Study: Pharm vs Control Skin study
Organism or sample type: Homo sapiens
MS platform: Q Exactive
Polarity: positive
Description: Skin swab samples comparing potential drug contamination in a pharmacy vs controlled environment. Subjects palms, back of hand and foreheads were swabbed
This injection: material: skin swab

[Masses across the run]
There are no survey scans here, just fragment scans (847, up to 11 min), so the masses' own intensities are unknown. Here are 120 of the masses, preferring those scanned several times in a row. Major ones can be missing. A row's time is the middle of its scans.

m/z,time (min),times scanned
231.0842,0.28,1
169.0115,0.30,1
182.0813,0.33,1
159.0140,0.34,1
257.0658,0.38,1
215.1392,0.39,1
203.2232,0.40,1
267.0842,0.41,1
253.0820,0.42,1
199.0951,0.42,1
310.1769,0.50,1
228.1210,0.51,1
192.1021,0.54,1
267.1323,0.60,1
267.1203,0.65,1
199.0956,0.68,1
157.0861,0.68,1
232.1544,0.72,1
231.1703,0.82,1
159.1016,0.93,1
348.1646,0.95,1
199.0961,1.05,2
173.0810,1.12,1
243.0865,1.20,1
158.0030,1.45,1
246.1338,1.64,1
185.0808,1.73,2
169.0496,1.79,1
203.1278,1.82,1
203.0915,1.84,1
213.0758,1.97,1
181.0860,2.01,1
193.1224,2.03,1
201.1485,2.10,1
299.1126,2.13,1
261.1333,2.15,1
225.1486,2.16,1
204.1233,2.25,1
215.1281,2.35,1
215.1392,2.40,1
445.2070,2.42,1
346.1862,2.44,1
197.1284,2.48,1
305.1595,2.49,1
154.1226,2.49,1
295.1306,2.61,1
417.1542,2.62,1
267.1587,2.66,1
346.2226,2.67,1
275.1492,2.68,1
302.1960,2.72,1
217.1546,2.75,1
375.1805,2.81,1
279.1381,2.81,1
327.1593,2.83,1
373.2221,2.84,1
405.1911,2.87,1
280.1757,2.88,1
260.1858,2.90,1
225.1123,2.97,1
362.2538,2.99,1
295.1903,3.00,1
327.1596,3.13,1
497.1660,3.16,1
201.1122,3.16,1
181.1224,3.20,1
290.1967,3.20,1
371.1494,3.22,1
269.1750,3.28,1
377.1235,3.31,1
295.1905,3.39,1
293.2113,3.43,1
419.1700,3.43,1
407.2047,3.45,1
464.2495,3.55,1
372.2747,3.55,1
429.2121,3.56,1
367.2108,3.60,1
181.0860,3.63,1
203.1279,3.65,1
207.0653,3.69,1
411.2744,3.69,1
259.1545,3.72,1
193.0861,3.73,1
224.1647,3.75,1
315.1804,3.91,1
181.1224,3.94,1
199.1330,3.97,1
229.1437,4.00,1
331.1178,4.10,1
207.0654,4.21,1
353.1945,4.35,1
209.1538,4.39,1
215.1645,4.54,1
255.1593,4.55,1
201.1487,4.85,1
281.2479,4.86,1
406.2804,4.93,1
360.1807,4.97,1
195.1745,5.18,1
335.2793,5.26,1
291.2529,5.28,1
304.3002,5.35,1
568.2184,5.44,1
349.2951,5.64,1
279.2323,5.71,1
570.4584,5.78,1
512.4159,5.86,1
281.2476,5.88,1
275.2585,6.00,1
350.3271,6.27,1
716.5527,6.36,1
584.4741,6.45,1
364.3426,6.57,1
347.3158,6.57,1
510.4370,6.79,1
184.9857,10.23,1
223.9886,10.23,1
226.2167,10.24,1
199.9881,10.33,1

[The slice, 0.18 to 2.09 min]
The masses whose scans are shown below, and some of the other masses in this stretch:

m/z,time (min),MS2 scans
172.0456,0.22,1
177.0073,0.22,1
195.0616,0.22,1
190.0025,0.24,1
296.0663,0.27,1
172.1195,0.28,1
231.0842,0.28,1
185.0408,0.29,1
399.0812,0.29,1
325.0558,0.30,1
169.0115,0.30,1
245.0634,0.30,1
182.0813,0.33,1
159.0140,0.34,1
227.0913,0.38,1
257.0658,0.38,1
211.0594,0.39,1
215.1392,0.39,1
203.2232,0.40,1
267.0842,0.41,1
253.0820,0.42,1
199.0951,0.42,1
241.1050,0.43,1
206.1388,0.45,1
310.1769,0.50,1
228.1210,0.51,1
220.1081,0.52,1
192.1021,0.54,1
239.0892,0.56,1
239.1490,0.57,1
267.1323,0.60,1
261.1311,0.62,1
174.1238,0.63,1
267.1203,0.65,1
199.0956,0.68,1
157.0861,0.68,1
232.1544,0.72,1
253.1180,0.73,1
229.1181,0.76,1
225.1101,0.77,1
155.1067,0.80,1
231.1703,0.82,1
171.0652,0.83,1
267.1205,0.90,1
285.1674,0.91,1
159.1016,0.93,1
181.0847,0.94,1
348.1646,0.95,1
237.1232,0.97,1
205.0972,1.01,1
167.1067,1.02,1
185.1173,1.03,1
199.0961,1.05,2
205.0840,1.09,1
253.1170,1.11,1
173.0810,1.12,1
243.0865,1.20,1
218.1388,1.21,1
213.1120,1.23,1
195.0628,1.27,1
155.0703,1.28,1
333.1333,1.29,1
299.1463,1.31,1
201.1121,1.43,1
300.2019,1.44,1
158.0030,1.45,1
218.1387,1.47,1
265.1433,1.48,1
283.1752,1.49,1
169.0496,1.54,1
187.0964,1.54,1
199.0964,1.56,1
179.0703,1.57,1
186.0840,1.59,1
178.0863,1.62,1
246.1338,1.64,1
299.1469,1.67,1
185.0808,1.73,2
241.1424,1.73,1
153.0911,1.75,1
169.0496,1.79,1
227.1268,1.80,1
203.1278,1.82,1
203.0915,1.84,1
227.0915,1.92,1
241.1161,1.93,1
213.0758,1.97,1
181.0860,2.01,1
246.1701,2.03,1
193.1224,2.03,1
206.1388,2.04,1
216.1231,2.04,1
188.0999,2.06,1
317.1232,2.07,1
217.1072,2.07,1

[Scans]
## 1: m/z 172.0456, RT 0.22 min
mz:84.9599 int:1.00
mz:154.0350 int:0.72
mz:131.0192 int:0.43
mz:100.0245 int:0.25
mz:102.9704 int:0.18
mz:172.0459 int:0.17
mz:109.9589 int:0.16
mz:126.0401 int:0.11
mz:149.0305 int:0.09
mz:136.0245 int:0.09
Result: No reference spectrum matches. Formula: undetermined. Precursor loses H2O to 154.0350, CH2O2 to 126.0401.

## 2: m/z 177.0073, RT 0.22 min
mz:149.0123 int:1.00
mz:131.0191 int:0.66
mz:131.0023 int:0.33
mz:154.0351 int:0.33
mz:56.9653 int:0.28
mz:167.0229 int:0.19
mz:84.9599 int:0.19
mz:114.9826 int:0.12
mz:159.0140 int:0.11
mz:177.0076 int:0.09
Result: Likely calcium adduct ion: CaC4H9O5+. This scan alone may not settle the call.

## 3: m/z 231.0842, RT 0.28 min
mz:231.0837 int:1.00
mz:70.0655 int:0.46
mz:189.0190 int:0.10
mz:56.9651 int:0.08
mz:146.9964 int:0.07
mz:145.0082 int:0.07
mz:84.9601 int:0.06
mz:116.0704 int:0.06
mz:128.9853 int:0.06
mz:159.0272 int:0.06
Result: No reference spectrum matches. Formula: undetermined. Small ions: 70.0655 C4H8N+. Often a marker: 70.0655 (proline immonium); isomers are possible.

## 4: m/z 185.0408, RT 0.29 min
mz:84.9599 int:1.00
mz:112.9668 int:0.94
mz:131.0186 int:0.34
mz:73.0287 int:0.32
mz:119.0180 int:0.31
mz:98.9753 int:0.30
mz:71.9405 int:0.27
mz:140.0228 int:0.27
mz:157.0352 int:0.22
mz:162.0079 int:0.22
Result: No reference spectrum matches. Formula: undetermined. Small ions: 73.0287 C3H5O2+.

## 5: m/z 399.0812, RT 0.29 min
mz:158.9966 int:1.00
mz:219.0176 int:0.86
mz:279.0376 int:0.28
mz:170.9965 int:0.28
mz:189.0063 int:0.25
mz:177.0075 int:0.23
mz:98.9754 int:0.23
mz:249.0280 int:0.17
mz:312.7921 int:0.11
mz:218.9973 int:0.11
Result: Likely metal adduct ion.

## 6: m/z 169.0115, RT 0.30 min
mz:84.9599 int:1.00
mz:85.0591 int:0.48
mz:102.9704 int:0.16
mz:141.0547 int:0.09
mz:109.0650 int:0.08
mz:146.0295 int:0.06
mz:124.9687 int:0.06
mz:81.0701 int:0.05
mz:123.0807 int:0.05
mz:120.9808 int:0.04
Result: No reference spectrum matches. Formula: undetermined.

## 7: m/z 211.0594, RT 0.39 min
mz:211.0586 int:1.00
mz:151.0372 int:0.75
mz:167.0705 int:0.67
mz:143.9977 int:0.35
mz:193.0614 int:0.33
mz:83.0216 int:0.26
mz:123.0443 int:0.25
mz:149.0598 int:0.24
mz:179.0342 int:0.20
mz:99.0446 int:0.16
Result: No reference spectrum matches. Formula: undetermined. Precursor loses CH4O to 179.0342, CO2 to 167.0705, C2H4O2 to 151.0372. Small ions: 167.0705 C9H11O3+, 123.0443 C7H7O2+, 99.0446 C5H7O2+.

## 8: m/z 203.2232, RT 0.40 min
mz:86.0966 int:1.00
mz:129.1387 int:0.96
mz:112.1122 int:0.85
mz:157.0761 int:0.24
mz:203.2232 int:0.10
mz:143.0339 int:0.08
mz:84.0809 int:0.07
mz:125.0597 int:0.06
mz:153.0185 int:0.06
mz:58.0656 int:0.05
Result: Likely Spermine, NCCCNCCCCNCCCN (C10H26N4, [M+H]+). Class: Organonitrogen compounds.
Chance of each structure for C10H26N4 [M+H]+: 84% Spermine, NCCCNCCCCNCCCN; 16% not listed

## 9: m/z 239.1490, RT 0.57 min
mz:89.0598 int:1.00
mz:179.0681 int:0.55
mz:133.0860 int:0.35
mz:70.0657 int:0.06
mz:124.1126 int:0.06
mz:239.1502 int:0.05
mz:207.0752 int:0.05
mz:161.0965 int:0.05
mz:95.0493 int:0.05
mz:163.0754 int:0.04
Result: Tentatively pentaethylene glycol, OCCOCCOCCOCCOCCO (C10H22O6, [M+H]+).
Chance of each structure for C10H22O6 [M+H]+: 52% pentaethylene glycol, OCCOCCOCCOCCOCCO; 48% not listed

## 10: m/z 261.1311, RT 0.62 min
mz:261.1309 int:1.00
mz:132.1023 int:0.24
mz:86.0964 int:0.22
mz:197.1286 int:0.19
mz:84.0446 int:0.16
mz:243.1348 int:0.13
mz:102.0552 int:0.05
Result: Elutes with scan 9, and together they fit one molecule, C10H22O6, as [M+H]+ there and [M+Na]+ here. Without that clue: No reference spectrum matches. Formula: undetermined. Small ions: 132.1023 C6H14NO2+, 102.0552 C4H8NO2+, 86.0964 C5H12N+, 84.0446 C4H6NO+. Often a marker: 86.0964 (leucine or isoleucine immonium), 84.0446 (glutamate or glutamine fragment); isomers are possible.

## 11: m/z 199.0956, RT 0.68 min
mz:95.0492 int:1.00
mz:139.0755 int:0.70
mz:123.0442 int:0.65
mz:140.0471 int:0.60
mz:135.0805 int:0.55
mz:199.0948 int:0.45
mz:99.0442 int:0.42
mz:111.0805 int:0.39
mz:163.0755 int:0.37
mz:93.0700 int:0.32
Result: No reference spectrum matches. Formula: undetermined. Precursor loses 2 H2O to 163.0755, C2H4O2 to 139.0755, CH2O2 + H2O to 135.0805. Small ions: 139.0755 C8H11O2+, 135.0805 C9H11O+, 123.0442 C7H7O2+, 99.0442 C5H7O2+, 95.0492 C6H7O+.

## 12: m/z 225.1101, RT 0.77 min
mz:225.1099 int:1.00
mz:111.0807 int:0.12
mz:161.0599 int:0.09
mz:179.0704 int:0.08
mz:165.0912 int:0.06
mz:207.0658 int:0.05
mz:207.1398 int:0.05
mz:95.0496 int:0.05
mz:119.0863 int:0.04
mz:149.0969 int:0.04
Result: Best ion formula, uncertain: C10H18NaO4+.
Chance of each structure for C10H18O4 [M+Na]+: 19% Sebacic acid, O=C(O)CCCCCCCCC(=O)O; 81% not listed

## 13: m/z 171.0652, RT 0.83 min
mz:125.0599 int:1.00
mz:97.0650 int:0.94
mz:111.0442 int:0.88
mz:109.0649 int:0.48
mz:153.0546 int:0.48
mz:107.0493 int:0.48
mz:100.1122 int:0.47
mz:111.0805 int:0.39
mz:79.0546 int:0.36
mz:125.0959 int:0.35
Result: C8H11O4+; most likely C8H10O4 as [M+H]+. No structure assigned.
Chance of each structure for C8H10O4 [M+H]+: 7% 3,4-dihydroxyphenylglycol, OCC(O)c1ccc(O)c(O)c1; 3% 1,6-dihydroxy-2-methylcyclohexa-2,4-dienecarboxylic acid, CC1=CC=CC(O)C1(O)C(=O)O; 90% not listed

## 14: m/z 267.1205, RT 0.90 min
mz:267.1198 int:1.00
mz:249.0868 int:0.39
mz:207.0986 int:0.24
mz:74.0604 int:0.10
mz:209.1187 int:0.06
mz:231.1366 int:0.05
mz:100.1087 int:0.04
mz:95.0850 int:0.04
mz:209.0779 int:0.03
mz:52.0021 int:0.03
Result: Best ion formula, uncertain: C12H20NaO5+.

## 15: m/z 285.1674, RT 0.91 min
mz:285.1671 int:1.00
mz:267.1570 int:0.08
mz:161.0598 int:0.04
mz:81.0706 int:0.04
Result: Best ion formula, uncertain: C13H26NaO5+. This scan alone may not settle the call.

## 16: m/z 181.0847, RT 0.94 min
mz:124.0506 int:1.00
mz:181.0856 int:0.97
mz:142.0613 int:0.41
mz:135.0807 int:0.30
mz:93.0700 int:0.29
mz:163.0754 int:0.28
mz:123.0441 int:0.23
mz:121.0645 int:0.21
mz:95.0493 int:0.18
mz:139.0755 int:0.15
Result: Best ion formula, uncertain: C10H13O3+.

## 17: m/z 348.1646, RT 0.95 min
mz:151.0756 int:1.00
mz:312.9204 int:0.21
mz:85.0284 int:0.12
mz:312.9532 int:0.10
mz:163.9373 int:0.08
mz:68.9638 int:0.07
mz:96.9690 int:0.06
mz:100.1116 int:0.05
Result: Best ion formula, uncertain: C15H26NO8+. This scan alone may not settle the call.
Chance of each structure for C15H22O8 [M+NH4]+: 12% 1-(p-Hydroxyphenyl)propylene glycol 4'-glucoside, CC(O)C(O)c1ccc(OC2OC(CO)C(O)C(O)C2O)cc1; 88% not listed

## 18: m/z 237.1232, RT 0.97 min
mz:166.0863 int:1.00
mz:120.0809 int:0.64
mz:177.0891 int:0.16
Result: [M+H]+ of C12H16N2O3; a weak lead is Ala-phe, CC(N)C(=O)NC(Cc1ccccc1)C(=O)O or something close to it. Class: Carboxylic acids and derivatives.
Chance of each structure for C12H16N2O3 [M+H]+: 47% Ala-phe, CC(N)C(=O)NC(Cc1ccccc1)C(=O)O; 5% beta-Ala-Phe, NCCC(=O)NC(Cc1ccccc1)C(=O)O; 48% not listed

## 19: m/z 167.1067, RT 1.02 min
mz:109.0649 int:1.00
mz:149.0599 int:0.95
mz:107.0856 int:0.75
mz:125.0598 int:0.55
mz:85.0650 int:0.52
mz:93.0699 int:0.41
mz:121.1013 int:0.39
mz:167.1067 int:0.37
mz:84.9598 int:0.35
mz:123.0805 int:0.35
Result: C10H15O2+; most likely C10H14O2 as [M+H]+. No structure assigned.

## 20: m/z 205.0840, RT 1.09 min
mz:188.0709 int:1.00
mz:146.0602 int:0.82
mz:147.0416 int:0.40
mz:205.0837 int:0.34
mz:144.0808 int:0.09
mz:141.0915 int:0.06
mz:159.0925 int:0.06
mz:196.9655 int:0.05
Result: Best ion formula, uncertain: C10H14NaO3+. Another ion of the same compound would help confirm this. Some main peaks are unassigned, so the spectrum may be mixed.

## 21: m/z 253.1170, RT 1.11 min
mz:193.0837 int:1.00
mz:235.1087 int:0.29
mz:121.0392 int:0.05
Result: Best ion formula, uncertain: C10H18N2NaO4+. This scan alone may not settle the call.

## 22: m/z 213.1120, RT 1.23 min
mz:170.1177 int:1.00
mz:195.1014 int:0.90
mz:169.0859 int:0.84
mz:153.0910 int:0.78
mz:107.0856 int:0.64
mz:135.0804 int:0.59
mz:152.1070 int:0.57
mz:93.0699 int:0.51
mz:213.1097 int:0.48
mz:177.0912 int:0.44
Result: The ion is C11H17O4+.

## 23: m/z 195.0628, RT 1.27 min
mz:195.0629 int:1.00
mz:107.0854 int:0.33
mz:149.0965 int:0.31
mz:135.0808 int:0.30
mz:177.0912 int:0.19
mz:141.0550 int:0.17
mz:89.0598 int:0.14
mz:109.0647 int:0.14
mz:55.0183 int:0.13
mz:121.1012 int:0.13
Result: Best ion formula, uncertain: C8H12NaO4+.

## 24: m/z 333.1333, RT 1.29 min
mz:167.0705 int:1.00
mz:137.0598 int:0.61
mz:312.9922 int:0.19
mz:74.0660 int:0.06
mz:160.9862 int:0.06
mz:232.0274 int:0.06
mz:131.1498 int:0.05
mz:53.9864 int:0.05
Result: Best ion formula, uncertain: C18H21O6+.

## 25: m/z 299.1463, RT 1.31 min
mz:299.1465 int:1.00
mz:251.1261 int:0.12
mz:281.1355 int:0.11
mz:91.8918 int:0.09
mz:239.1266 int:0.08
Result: C13H24NaO6+; most likely C13H24O6 as [M+Na]+. No structure assigned.

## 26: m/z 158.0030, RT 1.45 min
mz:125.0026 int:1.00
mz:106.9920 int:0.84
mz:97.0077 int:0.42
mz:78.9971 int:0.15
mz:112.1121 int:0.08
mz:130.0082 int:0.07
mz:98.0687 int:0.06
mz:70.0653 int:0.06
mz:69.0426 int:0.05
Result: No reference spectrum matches. Formula: undetermined.

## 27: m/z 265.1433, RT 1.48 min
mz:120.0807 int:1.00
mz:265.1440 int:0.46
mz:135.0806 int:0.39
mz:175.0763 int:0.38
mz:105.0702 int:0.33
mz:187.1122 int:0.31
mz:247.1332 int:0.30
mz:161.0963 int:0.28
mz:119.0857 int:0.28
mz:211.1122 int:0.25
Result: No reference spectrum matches. Formula: undetermined. Precursor loses H2O to 247.1332, 3 H2O to 211.1122, C6H10O4 to 119.0857. Small ions: 135.0806 C9H11O+, 120.0807 C8H10N+, 119.0857 C9H11+, 105.0702 C8H9+. Often a marker: 120.0807 (phenylalanine immonium); isomers are possible.

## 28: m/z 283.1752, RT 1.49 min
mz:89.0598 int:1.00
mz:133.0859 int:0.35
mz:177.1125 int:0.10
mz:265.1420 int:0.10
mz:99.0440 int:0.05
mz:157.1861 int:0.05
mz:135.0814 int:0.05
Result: Likely Hexaethylene glycol, OCCOCCOCCOCCOCCOCCO (C12H26O7, [M+H]+). Class: Organooxygen compounds.
Chance of each structure for C12H26O7 [M+H]+: 82% Hexaethylene glycol, OCCOCCOCCOCCOCCOCCO; 18% not listed

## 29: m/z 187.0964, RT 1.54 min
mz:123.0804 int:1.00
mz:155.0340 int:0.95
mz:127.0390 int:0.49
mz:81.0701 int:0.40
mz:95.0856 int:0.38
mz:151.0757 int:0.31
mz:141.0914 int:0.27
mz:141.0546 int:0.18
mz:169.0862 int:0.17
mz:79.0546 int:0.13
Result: C9H15O4+; most likely C9H14O4 as [M+H]+. No structure assigned.

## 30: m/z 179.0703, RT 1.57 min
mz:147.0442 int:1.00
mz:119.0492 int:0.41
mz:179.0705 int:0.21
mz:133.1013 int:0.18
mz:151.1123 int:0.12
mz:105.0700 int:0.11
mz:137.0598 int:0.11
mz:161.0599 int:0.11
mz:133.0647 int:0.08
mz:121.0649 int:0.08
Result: [M+H]+ of C10H10O3; a weak lead is Methyl 4-hydroxycinnamate, COC(=O)C=Cc1ccc(O)cc1 or something close to it.
Chance of each structure for C10H10O3 [M+H]+: 39% Methyl 4-hydroxycinnamate, COC(=O)C=Cc1ccc(O)cc1; 7% Coniferyl aldehyde, COc1cc(C=CC=O)ccc1O; 54% not listed

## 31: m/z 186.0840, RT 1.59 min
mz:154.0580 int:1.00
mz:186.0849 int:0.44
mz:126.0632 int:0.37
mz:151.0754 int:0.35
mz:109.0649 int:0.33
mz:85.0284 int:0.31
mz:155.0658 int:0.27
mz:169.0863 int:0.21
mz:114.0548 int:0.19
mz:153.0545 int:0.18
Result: The ion is C9H13O4+. The selected precursor is its M+1 isotope peak.

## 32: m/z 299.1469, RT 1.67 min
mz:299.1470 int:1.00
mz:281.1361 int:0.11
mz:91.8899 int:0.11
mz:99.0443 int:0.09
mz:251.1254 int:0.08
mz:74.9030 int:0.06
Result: Best ion formula, uncertain: C13H24NaO6+.

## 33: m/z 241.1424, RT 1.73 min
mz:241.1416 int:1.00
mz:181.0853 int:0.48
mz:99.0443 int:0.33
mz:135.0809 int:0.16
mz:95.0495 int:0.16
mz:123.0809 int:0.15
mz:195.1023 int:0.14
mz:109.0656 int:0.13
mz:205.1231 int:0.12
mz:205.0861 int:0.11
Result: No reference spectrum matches. Formula: undetermined. Small ions: 135.0809 C9H11O+, 123.0809 C8H11O+, 99.0443 C5H7O2+, 95.0495 C6H7O+.

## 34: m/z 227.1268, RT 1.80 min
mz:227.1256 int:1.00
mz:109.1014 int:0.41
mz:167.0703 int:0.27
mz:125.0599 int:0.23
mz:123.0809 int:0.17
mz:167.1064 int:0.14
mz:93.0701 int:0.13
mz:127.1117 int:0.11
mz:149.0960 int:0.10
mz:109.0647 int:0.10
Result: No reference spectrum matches. Formula: undetermined. Precursor loses C2H4O2 to 167.1064. Small ions: 127.1117 C8H15O+, 125.0599 C7H9O2+, 123.0809 C8H11O+, 109.1014 C8H13+, 93.0701 C7H9+.

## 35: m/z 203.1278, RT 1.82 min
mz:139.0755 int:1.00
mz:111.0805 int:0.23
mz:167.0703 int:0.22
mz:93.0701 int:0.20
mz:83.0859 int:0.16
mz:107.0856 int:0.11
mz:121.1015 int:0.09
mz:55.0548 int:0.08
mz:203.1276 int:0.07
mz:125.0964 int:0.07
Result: [M+H]+ of C10H18O4; a weak lead is Sebacic acid, O=C(O)CCCCCCCCC(=O)O or something close to it.
Chance of each structure for C10H18O4 [M+H]+: 44% Sebacic acid, O=C(O)CCCCCCCCC(=O)O; 56% not listed

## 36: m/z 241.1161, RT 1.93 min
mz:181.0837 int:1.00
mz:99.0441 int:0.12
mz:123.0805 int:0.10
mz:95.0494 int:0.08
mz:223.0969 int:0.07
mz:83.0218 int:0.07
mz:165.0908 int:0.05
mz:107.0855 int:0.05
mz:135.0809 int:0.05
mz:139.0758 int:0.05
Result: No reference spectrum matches. Formula: undetermined. Small ions: 99.0441 C5H7O2+.

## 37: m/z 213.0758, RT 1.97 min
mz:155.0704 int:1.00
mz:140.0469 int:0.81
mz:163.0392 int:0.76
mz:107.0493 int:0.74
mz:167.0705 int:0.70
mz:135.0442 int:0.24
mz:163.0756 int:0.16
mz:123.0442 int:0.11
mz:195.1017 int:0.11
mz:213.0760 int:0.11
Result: Likely Danielone, COc1cc(C(=O)CO)cc(OC)c1O (C10H12O5, [M+H]+).
Chance of each structure for C10H12O5 [M+H]+: 74% Danielone, COc1cc(C(=O)CO)cc(OC)c1O; 26% not listed

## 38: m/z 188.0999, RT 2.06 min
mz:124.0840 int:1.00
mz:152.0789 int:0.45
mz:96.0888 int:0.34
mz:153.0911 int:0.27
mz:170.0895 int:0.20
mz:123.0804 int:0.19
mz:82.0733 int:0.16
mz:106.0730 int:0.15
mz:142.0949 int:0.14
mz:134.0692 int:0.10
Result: The ion is C9H15O4+. The selected precursor is its M+1 isotope peak.

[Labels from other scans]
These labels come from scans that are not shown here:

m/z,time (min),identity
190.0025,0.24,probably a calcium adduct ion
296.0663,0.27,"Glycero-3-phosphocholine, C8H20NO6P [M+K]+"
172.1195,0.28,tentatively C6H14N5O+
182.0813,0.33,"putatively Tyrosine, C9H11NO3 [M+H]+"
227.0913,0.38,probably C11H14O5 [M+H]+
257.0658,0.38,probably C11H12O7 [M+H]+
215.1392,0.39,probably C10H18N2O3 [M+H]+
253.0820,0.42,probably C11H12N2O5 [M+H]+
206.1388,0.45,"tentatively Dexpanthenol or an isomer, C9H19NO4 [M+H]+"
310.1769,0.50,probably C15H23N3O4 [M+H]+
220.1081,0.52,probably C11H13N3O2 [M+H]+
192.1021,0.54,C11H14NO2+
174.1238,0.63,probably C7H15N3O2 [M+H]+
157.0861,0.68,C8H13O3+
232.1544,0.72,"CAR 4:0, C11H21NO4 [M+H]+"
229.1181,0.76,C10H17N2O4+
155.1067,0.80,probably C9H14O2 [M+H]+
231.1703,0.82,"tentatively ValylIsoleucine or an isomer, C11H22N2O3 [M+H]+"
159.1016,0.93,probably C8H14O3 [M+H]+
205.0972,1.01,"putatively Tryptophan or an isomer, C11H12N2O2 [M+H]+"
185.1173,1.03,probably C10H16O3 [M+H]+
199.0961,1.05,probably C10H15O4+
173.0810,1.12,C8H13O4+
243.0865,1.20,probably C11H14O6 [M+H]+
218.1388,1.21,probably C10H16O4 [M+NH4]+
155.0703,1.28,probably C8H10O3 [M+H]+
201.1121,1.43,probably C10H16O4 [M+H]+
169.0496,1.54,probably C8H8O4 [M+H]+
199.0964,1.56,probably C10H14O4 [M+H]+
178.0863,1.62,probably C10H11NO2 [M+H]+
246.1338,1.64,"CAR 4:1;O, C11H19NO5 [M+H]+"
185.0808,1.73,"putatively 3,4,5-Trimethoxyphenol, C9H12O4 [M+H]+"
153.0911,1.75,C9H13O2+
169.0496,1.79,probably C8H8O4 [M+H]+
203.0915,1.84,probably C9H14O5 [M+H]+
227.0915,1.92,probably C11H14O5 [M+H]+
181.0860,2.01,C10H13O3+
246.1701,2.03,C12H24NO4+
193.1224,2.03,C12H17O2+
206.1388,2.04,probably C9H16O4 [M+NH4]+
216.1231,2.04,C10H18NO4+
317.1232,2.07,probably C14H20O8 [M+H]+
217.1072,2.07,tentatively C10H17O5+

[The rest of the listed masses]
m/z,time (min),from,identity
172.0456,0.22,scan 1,unknown
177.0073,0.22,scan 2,probably a calcium adduct ion
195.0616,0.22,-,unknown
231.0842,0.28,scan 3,unknown
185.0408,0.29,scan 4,unknown
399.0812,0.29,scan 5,probably a metal adduct ion
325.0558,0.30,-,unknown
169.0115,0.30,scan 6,unknown
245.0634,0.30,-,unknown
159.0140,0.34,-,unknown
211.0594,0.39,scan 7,unknown
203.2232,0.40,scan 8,"likely Spermine, C10H26N4 [M+H]+"
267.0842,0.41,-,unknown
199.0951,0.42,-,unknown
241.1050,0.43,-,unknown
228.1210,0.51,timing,probably [M+Na]+ of the molecule that gives 206.1388 (tentatively Dexpanthenol or an isomer)
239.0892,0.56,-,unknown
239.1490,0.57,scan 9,"tentatively pentaethylene glycol, C10H22O6 [M+H]+, usually a lab contaminant"
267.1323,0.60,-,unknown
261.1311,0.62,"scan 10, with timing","probably [M+Na]+ of the molecule that gives 239.1490 (tentatively pentaethylene glycol), usually a lab contaminant"
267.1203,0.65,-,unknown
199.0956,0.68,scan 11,unknown
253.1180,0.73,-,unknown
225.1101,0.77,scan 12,tentatively C10H18NaO4+
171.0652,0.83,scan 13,probably C8H10O4 [M+H]+
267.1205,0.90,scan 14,tentatively C12H20NaO5+
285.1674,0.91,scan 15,tentatively C13H26NaO5+
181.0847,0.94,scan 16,tentatively C10H13O3+
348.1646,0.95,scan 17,tentatively C15H26NO8+
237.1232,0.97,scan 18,"tentatively Ala-phe or an isomer, C12H16N2O3 [M+H]+"
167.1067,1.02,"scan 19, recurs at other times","probably C10H14O2 [M+H]+ (perhaps background, or a peak's tail)"
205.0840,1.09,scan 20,tentatively C10H14NaO3+ (the spectrum may be mixed)
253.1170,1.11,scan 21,tentatively C10H18N2NaO4+
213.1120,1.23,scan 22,C11H17O4+
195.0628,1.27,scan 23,tentatively C8H12NaO4+
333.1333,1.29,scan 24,tentatively C18H21O6+
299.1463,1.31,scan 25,probably C13H24O6 [M+Na]+
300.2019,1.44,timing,"probably [M+NH4]+ of the molecule that gives 283.1752 (likely Hexaethylene glycol), usually a lab contaminant"
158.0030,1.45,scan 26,unknown
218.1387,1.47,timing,probably [M+NH4]+ of the molecule that gives 201.1121 (C10H16O4)
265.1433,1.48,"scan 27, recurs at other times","unknown (perhaps background, or a peak's tail)"
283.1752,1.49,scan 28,"likely Hexaethylene glycol, C12H26O7 [M+H]+, usually a lab contaminant"
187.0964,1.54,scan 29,probably C9H14O4 [M+H]+
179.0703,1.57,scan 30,"tentatively Methyl 4-hydroxycinnamate or an isomer, C10H10O3 [M+H]+"
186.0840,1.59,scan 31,perhaps an isotope peak of C9H13O4+
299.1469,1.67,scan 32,tentatively C13H24NaO6+
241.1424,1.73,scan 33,unknown
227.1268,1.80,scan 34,unknown
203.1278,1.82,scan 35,"tentatively Sebacic acid or an isomer, C10H18O4 [M+H]+"
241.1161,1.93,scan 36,unknown
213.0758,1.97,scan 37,"likely Danielone, C10H12O5 [M+H]+"
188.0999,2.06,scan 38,perhaps an isotope peak of C9H15O4+

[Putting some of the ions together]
- At 0.45 min, 2 masses probably come from one molecule, tentatively Dexpanthenol or an isomer (C9H19NO4): 206.1388 [M+H]+ and 228.1210 [M+Na]+.
- At 0.57 min, 2 masses probably come from one molecule, tentatively pentaethylene glycol (C10H22O6), usually a lab contaminant: 239.1490 [M+H]+ and 261.1311 [M+Na]+.
- At 1.43 min, 2 masses probably come from one molecule, C10H16O4: 201.1121 [M+H]+ and 218.1387 [M+NH4]+.
- At 1.49 min, 2 masses probably come from one molecule, likely Hexaethylene glycol (C12H26O7), usually a lab contaminant: 283.1752 [M+H]+ and 300.2019 [M+NH4]+.